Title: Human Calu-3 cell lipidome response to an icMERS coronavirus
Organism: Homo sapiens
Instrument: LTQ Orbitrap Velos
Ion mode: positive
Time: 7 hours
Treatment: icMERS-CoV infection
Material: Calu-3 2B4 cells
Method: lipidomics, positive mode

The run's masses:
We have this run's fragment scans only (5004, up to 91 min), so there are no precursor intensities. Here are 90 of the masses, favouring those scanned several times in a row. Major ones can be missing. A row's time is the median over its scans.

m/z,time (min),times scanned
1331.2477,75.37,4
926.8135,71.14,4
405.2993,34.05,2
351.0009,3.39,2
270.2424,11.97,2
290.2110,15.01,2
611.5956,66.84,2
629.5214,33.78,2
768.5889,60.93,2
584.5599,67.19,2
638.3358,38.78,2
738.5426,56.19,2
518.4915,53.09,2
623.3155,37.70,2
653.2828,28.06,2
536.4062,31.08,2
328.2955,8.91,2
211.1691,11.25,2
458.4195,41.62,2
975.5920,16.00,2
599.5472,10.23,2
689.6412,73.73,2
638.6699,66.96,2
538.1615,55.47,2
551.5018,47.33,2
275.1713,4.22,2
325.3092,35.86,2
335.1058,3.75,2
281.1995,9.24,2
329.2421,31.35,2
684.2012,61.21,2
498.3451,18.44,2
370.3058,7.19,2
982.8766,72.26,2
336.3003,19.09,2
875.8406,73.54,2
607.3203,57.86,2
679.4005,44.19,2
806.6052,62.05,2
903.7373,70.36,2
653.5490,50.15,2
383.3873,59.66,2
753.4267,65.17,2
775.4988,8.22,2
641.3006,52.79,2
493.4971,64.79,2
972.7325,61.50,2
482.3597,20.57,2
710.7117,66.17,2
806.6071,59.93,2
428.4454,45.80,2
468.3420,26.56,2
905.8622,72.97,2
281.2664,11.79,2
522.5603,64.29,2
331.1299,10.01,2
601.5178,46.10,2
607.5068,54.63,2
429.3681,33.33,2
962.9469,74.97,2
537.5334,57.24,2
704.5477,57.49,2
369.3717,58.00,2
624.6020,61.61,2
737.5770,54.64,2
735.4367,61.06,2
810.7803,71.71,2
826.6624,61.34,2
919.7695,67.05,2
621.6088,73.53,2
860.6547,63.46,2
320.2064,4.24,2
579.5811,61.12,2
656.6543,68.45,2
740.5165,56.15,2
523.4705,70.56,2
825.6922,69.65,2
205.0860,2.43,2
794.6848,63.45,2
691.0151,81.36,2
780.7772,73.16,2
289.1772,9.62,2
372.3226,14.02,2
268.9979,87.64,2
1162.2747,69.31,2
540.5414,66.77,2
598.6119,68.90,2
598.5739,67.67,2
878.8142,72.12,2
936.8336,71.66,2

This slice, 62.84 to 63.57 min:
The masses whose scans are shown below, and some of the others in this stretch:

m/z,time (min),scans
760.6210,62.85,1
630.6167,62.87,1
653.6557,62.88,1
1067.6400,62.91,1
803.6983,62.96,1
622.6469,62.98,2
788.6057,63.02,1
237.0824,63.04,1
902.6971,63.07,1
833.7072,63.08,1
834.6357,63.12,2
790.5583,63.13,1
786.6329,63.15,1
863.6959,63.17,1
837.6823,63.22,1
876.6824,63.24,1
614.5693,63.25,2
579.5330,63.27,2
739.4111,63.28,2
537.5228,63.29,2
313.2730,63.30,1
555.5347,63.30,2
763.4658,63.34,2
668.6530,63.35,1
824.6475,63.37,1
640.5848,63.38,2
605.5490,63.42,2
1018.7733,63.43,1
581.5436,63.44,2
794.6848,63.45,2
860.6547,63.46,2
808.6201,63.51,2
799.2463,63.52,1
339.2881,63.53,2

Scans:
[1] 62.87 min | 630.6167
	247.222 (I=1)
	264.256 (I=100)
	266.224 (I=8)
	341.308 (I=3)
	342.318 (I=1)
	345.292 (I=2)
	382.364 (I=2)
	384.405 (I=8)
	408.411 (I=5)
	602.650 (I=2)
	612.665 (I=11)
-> Composition C42H80NO2+; not identified further. A better scan would help confirm this. Much of the strong signal is not assigned to this ion.

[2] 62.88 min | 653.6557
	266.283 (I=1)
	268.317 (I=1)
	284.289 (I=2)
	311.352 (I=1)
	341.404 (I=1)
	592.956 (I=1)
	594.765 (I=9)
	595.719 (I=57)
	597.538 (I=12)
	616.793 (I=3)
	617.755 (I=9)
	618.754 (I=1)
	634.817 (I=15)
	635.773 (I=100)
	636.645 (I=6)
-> Reads as inorganic or metal-containing ion.

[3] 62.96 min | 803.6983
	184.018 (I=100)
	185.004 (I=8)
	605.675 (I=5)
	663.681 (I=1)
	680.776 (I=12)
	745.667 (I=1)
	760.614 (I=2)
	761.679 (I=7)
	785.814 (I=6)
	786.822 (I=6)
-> Composition C46H96N2O6P+; not identified further. A better scan would help confirm this.

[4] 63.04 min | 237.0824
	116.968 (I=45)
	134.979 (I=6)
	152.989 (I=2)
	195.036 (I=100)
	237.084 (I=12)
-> Reads as inorganic or metal-containing ion.

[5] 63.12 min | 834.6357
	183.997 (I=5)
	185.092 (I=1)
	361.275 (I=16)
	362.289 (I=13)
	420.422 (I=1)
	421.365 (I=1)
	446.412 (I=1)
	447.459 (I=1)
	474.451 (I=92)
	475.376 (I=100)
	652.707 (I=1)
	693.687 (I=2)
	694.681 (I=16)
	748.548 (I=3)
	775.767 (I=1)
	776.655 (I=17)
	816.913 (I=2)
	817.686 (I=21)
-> Tentative composition C49H89NO7P+.

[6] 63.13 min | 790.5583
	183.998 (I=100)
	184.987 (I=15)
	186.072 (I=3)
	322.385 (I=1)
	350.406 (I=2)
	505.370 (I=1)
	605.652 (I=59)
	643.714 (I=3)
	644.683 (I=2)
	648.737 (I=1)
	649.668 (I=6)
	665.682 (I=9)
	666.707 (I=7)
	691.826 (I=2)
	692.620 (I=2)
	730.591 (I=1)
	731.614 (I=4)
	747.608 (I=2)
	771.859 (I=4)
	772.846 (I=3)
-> Tentative composition C42H81NO10P+. A better scan would help confirm this.

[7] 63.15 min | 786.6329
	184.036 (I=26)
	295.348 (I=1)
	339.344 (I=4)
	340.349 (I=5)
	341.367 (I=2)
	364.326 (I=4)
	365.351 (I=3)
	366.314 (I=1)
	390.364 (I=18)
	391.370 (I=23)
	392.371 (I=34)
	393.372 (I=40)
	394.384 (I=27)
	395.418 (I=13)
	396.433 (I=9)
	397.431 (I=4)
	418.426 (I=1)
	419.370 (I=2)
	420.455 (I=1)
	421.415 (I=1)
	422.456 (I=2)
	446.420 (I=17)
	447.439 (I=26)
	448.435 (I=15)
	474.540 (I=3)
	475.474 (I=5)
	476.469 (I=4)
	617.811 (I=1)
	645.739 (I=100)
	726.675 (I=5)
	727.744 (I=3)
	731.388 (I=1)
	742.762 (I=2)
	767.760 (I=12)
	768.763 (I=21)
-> Tentative composition C45H89NO7P+. A better scan would help confirm this.

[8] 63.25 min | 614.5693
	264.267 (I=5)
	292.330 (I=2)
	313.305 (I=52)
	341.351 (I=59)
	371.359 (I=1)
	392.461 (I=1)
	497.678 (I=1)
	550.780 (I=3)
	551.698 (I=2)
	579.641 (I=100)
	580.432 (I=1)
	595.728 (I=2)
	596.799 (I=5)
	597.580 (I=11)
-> Composition C37H76NO5+; not identified further. A better scan would help confirm this. Much of the strong signal is not assigned to this ion.

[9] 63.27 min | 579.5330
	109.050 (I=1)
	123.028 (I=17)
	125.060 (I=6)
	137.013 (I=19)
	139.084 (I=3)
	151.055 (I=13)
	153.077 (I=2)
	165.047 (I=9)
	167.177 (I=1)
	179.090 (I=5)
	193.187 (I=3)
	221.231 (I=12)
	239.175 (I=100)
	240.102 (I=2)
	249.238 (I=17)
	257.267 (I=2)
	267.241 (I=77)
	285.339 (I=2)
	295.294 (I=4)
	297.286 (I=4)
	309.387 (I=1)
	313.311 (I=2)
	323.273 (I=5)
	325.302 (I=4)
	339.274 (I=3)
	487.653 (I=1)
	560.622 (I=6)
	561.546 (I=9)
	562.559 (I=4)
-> Tentative composition C37H71O4+. A better scan would help confirm this.

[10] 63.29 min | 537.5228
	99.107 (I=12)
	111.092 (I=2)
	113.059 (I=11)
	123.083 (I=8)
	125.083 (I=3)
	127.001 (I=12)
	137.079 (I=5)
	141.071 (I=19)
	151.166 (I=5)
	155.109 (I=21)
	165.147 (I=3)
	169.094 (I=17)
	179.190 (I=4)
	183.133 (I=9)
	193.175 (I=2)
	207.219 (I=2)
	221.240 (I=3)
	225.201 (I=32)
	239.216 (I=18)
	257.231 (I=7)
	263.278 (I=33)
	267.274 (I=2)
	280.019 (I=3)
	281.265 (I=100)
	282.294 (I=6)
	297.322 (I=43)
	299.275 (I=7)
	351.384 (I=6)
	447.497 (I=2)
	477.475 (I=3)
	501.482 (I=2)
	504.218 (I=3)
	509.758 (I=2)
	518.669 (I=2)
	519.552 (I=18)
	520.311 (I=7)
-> Tentative composition C35H69O3+. This ion alone may not settle the call. Much of the strong signal is not assigned to this ion.

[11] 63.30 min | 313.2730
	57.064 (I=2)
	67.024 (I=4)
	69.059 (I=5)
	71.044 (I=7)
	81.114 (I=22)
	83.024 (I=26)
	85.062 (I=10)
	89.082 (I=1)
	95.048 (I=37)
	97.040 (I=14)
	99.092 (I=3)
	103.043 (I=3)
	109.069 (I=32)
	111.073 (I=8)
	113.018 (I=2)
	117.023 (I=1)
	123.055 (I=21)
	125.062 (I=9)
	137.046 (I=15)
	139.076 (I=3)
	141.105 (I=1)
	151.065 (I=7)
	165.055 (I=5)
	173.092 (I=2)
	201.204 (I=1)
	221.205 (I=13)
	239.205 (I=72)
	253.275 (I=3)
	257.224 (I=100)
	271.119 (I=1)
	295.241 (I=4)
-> Tentative composition C19H37O3+. A better scan would help confirm this. Much of the strong signal is not assigned to this ion.

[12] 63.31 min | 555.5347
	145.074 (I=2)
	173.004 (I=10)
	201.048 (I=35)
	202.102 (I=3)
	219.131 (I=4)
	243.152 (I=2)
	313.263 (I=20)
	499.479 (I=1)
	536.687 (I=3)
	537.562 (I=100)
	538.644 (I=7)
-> Tentative composition C35H71O4+. A better scan would help confirm this. Much of the strong signal is not assigned to this ion.

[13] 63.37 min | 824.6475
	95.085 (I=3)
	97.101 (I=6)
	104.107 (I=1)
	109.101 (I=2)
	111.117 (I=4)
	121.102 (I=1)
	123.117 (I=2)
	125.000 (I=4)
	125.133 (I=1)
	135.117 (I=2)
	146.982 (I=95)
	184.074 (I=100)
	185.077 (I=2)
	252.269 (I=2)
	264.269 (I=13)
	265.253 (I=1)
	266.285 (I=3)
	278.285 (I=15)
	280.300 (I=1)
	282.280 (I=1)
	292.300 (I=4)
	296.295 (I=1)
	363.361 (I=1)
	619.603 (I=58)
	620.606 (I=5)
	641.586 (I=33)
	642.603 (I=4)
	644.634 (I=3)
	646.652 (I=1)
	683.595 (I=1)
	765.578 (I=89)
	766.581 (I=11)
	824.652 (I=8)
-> Precursor loses C3H9N to 765.578. Small ions: 97.101 C7H13+.

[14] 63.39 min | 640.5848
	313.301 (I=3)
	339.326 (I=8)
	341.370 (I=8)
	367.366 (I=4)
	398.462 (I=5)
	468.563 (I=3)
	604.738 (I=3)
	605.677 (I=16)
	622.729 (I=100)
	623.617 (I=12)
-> Tentative composition C39H78NO5+. Much of the strong signal is not assigned to this ion.

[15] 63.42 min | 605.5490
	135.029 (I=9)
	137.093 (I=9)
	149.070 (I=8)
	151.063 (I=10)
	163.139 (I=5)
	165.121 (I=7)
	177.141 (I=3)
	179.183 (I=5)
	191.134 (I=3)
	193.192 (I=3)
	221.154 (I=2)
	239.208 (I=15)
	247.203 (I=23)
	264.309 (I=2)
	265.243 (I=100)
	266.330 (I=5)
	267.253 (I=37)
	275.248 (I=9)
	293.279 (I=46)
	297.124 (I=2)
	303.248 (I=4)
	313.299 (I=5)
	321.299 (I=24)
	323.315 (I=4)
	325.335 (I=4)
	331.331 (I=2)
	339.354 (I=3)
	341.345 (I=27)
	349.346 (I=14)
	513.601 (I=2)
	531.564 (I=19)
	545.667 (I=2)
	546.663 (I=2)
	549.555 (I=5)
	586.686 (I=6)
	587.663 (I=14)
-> Tentative composition C39H73O4+.

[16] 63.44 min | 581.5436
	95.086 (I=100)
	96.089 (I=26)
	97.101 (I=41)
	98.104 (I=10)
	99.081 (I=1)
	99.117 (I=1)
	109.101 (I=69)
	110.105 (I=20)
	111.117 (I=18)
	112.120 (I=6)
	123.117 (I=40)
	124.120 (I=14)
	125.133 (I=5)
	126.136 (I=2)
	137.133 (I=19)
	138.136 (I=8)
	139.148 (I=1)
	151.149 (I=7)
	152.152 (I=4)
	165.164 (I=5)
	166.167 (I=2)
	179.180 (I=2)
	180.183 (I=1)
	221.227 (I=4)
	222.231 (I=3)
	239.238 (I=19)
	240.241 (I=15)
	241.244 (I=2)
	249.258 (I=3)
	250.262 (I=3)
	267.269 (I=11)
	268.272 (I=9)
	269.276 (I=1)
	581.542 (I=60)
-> Small ions: 165.164 C12H21+, 151.149 C11H19+, 137.133 C10H17+, 125.133 C9H17+, 123.117 C9H15+, 111.117 C8H15+, 109.101 C8H13+, 97.101 C7H13+, 95.086 C7H11+.

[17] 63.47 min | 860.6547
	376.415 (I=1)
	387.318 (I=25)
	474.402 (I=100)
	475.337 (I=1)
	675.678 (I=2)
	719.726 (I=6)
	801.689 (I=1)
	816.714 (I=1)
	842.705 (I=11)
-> Composition C51H91NO7P+; not identified further. A better scan would help confirm this.

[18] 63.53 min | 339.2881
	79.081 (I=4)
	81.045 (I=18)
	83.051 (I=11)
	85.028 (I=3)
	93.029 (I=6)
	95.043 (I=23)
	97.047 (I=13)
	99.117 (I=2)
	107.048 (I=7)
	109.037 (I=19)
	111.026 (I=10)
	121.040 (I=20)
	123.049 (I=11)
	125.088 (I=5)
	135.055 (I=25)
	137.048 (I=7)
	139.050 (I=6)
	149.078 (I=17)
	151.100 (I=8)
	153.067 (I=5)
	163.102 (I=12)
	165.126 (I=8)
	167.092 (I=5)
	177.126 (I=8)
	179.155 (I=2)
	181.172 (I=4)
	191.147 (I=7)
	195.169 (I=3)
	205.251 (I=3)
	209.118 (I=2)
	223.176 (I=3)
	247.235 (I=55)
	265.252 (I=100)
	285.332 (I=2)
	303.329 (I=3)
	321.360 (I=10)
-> Tentative composition C21H39O3+. Much of the strong signal is not assigned to this ion.

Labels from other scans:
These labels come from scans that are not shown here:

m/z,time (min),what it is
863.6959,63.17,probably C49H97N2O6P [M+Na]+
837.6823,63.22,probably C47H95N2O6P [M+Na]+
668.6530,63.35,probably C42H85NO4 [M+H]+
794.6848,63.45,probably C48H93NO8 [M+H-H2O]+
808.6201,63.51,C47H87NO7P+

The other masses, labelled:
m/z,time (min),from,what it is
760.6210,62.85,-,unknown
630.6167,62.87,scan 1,probably C42H80NO2+ (the spectrum may be mixed)
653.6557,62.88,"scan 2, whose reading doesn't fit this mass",unknown
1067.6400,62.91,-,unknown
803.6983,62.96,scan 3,probably C46H96N2O6P+
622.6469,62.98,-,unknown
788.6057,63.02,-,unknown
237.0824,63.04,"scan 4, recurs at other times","probably an inorganic or metal-containing ion (perhaps background, or a peak's tail)"
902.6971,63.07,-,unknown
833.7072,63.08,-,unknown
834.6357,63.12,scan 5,tentatively C49H89NO7P+
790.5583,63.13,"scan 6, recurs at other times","tentatively C42H81NO10P+ (perhaps background, or a peak's tail)"
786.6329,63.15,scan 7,tentatively C45H89NO7P+
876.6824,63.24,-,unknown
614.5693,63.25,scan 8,probably C37H76NO5+ (the spectrum may be mixed)
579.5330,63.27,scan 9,tentatively C37H71O4+
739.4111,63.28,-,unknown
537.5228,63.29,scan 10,tentatively C35H69O3+ (the spectrum may be mixed)
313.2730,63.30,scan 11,tentatively C19H37O3+ (the spectrum may be mixed)
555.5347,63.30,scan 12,tentatively C35H71O4+ (the spectrum may be mixed)
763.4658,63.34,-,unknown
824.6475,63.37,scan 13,unknown
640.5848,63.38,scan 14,tentatively C39H78NO5+ (the spectrum may be mixed)
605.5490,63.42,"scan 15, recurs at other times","tentatively C39H73O4+ (perhaps background, or a peak's tail)"
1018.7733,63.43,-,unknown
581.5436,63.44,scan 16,unknown
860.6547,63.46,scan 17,probably C51H91NO7P+
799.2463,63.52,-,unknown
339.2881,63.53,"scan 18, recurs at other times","tentatively C21H39O3+ (the spectrum may be mixed) (perhaps background, or a peak's tail)"